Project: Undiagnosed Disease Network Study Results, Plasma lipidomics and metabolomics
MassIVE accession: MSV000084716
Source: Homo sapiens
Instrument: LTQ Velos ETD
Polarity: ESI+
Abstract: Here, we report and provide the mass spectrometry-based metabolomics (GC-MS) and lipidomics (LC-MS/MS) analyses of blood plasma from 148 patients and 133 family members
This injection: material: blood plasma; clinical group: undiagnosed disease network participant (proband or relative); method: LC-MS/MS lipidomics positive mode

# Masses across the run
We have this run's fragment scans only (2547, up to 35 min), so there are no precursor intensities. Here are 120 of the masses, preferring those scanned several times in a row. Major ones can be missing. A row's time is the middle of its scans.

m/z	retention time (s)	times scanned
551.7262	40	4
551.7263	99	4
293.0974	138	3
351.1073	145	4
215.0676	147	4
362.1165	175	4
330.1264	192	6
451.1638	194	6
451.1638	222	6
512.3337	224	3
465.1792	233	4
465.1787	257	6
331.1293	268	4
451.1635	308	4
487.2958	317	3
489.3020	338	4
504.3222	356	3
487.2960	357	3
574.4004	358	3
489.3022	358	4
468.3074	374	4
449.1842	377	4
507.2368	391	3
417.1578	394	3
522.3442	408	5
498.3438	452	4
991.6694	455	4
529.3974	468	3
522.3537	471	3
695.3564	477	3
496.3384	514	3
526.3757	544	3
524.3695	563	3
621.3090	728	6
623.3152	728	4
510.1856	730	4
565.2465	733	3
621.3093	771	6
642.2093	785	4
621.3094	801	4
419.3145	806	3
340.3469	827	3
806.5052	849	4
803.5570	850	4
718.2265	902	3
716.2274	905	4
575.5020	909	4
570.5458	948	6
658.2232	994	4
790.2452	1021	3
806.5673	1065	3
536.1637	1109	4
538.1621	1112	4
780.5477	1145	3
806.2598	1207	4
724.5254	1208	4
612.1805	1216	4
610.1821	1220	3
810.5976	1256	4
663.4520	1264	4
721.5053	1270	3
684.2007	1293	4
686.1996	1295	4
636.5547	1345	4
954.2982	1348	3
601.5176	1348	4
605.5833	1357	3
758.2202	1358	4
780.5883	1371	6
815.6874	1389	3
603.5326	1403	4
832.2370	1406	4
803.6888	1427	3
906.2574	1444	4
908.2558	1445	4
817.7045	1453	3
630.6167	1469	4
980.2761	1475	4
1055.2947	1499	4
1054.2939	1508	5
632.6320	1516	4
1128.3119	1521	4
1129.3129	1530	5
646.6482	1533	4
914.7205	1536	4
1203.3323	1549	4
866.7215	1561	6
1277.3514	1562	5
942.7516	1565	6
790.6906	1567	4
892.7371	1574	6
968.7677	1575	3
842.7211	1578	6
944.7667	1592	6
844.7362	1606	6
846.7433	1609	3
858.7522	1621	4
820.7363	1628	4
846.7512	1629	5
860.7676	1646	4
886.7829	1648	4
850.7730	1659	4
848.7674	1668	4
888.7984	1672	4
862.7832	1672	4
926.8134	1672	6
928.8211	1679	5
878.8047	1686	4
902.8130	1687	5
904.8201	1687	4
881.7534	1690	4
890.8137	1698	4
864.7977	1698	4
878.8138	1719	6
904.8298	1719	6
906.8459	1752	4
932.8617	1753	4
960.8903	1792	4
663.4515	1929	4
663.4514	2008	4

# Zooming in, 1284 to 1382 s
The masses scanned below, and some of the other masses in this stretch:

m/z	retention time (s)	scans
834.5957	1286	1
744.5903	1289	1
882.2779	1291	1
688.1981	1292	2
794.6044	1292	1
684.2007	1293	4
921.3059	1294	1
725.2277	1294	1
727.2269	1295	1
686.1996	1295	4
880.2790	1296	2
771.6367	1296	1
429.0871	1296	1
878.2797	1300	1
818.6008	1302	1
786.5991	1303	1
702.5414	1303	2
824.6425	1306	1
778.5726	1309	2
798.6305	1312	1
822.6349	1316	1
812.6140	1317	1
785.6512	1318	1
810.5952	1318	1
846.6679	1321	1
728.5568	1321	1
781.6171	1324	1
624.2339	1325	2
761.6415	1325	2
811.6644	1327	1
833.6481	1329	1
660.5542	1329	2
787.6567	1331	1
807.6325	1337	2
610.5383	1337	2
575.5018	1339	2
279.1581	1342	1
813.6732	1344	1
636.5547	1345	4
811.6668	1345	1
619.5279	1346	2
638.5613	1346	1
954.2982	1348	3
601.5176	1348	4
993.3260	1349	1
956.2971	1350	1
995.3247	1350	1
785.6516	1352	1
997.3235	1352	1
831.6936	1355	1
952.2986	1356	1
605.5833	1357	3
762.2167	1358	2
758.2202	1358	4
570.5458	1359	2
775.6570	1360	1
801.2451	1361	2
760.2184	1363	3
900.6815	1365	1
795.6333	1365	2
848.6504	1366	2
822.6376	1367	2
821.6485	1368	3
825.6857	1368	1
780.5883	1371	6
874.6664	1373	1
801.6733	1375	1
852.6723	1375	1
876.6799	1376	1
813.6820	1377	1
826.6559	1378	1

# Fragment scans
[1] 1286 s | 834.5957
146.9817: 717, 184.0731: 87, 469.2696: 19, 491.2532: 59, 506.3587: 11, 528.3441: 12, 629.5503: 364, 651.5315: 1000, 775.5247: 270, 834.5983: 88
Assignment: Ion formula probably C46H86NNaO8P+. Likely class: Glycerophospholipids.
Peak formulas, by exact mass:
146.9817 C2H5NaO4P+
491.2532 C25H41NaO6P+
629.5503 C41H73O4+
775.5247 C43H77NaO8P+ (loss of C3H9N)
834.5983 precursor

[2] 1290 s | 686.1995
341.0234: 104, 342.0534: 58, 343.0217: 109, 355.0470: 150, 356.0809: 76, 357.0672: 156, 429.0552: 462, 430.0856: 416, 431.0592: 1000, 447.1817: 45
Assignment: Reads as siloxane background ion. This scan alone may not settle the call.

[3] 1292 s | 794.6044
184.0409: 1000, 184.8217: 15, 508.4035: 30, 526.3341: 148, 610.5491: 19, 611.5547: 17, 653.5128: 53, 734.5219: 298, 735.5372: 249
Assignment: Ion formula probably C46H85NO7P+. This scan alone may not settle the call.

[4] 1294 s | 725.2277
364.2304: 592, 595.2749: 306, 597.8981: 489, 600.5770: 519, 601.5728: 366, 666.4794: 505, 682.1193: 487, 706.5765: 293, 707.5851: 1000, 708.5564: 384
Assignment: Ion formula probably C33H41O18+. This scan alone may not settle the call. Some main peaks are unassigned, so the spectrum may be mixed.

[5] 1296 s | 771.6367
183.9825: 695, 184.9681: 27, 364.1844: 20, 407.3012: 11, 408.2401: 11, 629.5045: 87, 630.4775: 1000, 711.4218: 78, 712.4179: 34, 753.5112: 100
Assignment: Ion formula probably C44H88N2O6P+. This scan alone may not settle the call.

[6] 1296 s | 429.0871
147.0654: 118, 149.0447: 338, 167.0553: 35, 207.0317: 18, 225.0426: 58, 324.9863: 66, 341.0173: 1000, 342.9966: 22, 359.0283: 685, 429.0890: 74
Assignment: Reads as siloxane background ion.

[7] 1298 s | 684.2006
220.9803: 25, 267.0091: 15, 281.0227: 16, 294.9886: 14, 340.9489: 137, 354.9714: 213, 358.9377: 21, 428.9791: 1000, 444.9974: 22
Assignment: Reads as siloxane background ion. This scan alone may not settle the call.

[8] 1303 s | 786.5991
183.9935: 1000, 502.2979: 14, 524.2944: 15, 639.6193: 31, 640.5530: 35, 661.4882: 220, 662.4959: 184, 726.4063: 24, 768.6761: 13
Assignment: Ion formula probably C44H85NO8P+. Likely class: Glycerophospholipids. This scan alone may not settle the call.

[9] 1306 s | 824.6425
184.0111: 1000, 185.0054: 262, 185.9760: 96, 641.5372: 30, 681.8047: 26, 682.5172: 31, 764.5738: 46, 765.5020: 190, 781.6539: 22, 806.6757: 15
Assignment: Ion formula probably C48H89NO7P+. What was isolated is the M+2 isotope of that ion.

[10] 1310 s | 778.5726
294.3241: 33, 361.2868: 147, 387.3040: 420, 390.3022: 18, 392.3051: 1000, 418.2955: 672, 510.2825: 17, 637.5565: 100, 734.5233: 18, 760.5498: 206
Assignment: C45H81NO7P+; most likely C45H80NO7P as [M+H]+. No structure assigned. Likely class: Glycerophospholipids. This scan alone may not settle the call.
Peak formulas, by exact mass:
361.2868 C20H42O3P+
387.3040 C29H39+
418.2955 C25H40NO4+
637.5565 C43H73O3+

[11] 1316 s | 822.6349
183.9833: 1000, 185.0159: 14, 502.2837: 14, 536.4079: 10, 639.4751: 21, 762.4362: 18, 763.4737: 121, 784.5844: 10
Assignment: Ion formula probably C48H89NO7P+. This scan alone may not settle the call. Some main peaks are unassigned, so the spectrum may be mixed.

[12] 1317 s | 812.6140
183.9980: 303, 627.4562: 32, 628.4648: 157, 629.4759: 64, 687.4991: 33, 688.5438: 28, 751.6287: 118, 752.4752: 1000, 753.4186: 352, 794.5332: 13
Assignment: The ion is C46H87NO8P+. This scan alone may not settle the call. Some main peaks are unassigned, so the spectrum may be mixed.

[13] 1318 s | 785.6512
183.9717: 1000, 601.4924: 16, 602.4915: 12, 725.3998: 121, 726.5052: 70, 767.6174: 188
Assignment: Ion formula probably C45H90N2O6P+. Some main peaks are unassigned, so the spectrum may be mixed.

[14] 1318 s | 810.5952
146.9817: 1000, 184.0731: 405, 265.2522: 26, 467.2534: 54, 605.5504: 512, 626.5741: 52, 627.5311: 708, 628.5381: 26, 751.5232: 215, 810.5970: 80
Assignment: The ion is C44H86NNaO8P+. This scan alone may not settle the call.
Peak formulas, by exact mass:
146.9817 C2H5NaO4P+
467.2534 C23H41NaO6P+
605.5504 C39H73O4+
627.5311 C39H72NaO4+
751.5232 C41H77NaO8P+ (loss of C3H9N)
810.5970 precursor

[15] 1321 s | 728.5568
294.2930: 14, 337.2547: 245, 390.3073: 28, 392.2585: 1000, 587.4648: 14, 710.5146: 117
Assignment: Ion formula probably C41H79NO7P+. Likely class: Glycerophospholipids. This scan alone may not settle the call.
Peak formulas, by exact mass:
392.2585 C26H34NO2+

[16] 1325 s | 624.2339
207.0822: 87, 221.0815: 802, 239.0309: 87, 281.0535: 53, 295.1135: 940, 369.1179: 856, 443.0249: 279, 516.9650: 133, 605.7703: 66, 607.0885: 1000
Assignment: Reads as siloxane background ion. This scan alone may not settle the call.

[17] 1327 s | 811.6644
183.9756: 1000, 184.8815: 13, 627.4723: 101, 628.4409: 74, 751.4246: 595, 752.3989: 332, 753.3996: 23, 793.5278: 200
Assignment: Ion formula probably C47H92N2O6P+. This scan alone may not settle the call. Some main peaks are unassigned, so the spectrum may be mixed.

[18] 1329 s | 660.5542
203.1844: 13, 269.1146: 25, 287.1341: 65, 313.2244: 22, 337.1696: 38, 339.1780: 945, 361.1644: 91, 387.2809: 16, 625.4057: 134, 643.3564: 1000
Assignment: The ion is C41H74NO5+. This scan alone may not settle the call. Some main peaks are unassigned, so the spectrum may be mixed.

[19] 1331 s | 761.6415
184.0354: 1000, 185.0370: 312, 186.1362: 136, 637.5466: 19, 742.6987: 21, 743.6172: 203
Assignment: Ion formula probably C43H88N2O6P+. What was isolated is the M+2 isotope of that ion.

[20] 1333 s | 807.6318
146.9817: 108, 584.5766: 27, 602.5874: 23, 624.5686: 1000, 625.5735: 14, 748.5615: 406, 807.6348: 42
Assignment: A weak lead: SM 40:2;O2, C45H89N2O6P, [M+Na]+.
Peak formulas, by exact mass:
146.9817 C2H5NaO4P+
748.5615 C42H80NNaO6P+ (loss of C3H9N)
807.6348 precursor

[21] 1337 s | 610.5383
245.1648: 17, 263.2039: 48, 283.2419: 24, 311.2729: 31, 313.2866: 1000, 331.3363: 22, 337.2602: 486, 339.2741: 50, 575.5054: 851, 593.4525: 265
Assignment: Ion formula probably C37H72NO5+.

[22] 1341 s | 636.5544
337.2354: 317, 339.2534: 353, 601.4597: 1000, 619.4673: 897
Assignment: Ion formula probably C39H74NO5+. This scan alone may not settle the call. Some main peaks are unassigned, so the spectrum may be mixed.

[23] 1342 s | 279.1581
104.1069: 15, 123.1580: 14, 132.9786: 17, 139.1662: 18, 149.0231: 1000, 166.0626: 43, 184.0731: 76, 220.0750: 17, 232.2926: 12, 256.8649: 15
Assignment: Tentatively Dibutyl phthalate, CCCCOC(=O)c1ccccc1C(=O)OCCCC or a related isomer (C16H22O4, [M+H]+). Likely class: Benzene and substituted derivatives.
Peak formulas, by exact mass:
149.0231 C8H5O3+

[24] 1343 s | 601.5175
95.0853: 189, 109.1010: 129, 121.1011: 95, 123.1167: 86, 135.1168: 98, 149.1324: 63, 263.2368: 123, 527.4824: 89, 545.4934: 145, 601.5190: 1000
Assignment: Ion formula probably C39H69O4+.
Peak formulas, by exact mass:
95.0853 C7H11+
109.1010 C8H13+
121.1011 C9H13+
123.1167 C9H15+
135.1168 C10H15+
149.1324 C11H17+
263.2368 C18H31O+
527.4824 C36H63O2+ (loss of C3H6O2)
545.4934 C36H65O3+ (loss of C3H4O)
601.5190 precursor

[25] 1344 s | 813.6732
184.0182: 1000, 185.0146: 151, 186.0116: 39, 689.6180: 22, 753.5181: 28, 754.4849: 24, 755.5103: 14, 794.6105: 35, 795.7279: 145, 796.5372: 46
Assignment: A weak lead: SM 42:3;O2, C47H91N2O6P, [M+H]+. What was isolated is the M+2 isotope of that ion.

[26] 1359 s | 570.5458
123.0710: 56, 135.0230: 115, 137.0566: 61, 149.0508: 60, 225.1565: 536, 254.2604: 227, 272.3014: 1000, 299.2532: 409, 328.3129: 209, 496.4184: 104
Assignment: Ion formula probably C35H72NO4+. This scan alone may not settle the call. Some main peaks are unassigned, so the spectrum may be mixed.

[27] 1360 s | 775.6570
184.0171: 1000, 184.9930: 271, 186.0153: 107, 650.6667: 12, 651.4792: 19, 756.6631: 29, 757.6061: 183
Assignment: Ion formula probably C44H90N2O6P+. What was isolated is the M+2 isotope of that ion.

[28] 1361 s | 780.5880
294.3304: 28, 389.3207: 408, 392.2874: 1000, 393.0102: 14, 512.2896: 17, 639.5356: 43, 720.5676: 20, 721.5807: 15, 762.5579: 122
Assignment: Ion formula probably C45H83NO7P+. This scan alone may not settle the call.

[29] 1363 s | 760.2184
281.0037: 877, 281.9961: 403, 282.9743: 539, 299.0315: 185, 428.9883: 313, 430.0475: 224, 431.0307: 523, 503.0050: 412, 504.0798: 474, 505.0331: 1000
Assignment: Reads as siloxane background ion. This scan alone may not settle the call.

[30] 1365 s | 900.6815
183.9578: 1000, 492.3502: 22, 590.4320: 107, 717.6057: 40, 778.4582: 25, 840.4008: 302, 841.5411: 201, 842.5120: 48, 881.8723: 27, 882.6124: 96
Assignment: Ion formula probably C54H95NO7P+. This scan alone may not settle the call. Some main peaks are unassigned, so the spectrum may be mixed.

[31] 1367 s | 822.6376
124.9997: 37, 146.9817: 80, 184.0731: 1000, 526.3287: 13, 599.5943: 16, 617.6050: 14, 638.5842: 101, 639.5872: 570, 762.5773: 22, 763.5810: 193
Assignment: A weak lead: PC O-40:5, C48H88NO7P, [M+H]+.
Peak formulas, by exact mass:
184.0731 C5H15NO4P+
639.5872 C47H75+

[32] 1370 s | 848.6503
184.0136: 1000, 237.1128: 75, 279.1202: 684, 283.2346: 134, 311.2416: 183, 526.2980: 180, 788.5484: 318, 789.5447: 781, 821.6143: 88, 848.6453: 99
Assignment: The ion is C50H91NO7P+. This scan alone may not settle the call.

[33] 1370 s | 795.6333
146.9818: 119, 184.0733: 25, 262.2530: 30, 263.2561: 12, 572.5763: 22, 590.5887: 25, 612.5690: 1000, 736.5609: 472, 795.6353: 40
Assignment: C44H89N2NaO6P+; most likely C44H89N2O6P as [M+Na]+. No structure assigned. Likely class: Sphingolipids.
Peak formulas, by exact mass:
146.9818 C2H5NaO4P+
736.5609 C41H80NNaO6P+ (loss of C3H9N)
795.6353 precursor

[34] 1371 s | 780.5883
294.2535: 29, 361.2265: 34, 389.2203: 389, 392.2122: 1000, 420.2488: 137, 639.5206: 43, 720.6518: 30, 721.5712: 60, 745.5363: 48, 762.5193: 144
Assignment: Ion formula probably C45H83NO7P+. Likely class: Glycerophospholipids. This scan alone may not settle the call.
Peak formulas, by exact mass:
420.2488 C20H39NO6P+

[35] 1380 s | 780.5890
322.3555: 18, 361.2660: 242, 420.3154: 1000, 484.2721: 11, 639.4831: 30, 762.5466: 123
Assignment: Ion formula probably C45H83NO7P+. Likely class: Glycerophospholipids.

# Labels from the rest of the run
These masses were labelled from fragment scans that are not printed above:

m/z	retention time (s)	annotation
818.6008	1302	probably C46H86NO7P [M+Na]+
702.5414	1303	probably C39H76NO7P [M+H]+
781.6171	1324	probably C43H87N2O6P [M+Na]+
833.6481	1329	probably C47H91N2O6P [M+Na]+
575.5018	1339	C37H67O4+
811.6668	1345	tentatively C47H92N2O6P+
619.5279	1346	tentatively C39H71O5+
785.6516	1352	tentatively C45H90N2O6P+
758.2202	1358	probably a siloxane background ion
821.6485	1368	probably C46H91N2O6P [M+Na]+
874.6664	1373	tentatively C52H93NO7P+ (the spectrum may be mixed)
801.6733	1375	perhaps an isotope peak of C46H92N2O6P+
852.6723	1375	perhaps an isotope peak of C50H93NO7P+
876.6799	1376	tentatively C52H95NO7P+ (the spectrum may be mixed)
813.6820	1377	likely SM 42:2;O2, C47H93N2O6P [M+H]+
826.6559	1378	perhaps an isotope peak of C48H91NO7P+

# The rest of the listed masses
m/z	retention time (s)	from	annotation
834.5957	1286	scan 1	tentatively C46H86NNaO8P+
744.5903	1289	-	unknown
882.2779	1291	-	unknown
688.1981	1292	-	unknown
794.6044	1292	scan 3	tentatively C46H85NO7P+
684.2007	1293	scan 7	probably a siloxane background ion
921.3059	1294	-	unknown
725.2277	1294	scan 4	tentatively C33H41O18+ (the spectrum may be mixed)
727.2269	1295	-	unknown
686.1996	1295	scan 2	probably a siloxane background ion
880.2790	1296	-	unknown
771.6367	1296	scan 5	tentatively C44H88N2O6P+
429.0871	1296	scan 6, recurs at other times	probably a siloxane background ion (perhaps background, or a peak's tail)
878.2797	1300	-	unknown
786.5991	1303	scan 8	tentatively C44H85NO8P+
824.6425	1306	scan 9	perhaps an isotope peak of C48H89NO7P+
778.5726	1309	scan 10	probably C45H80NO7P [M+H]+
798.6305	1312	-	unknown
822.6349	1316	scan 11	tentatively C48H89NO7P+ (the spectrum may be mixed)
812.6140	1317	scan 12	probably C46H87NO8P+ (the spectrum may be mixed)
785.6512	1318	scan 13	tentatively C45H90N2O6P+ (the spectrum may be mixed)
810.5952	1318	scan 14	probably C44H86NNaO8P+
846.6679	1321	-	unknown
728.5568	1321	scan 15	tentatively C41H79NO7P+
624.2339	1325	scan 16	probably a siloxane background ion
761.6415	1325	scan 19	perhaps an isotope peak of C43H88N2O6P+
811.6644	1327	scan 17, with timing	probably [M+H]+ of the molecule that gives 833.6481 (C47H91N2O6P)
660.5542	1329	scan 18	probably C41H74NO5+ (the spectrum may be mixed)
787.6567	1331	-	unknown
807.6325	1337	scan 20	tentatively SM 40:2;O2, C45H89N2O6P [M+Na]+
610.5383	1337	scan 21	tentatively C37H72NO5+
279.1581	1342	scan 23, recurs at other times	tentatively Dibutyl phthalate or an isomer, C16H22O4 [M+H]+, usually a lab contaminant (perhaps background, or a peak's tail)
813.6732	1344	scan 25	perhaps an isotope peak of C47H92N2O6P+
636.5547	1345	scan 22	tentatively C39H74NO5+ (the spectrum may be mixed)
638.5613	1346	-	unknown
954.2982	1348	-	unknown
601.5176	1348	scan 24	tentatively C39H69O4+
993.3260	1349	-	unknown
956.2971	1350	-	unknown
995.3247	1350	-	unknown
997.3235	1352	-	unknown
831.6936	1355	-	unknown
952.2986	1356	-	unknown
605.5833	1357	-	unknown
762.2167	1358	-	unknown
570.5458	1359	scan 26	tentatively C35H72NO4+ (the spectrum may be mixed)
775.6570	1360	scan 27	perhaps an isotope peak of C44H90N2O6P+
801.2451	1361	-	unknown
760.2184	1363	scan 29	probably a siloxane background ion
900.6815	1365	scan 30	tentatively C54H95NO7P+ (the spectrum may be mixed)
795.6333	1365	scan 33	probably C44H89N2O6P [M+Na]+
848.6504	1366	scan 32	probably C50H91NO7P+
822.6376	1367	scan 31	tentatively PC O-40:5, C48H88NO7P [M+H]+
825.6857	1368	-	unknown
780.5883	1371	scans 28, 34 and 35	tentatively C45H83NO7P+

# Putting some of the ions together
- At 1329 s, 2 masses probably come from one molecule, C47H91N2O6P: 833.6481 [M+Na]+ and 811.6644 [M+H]+.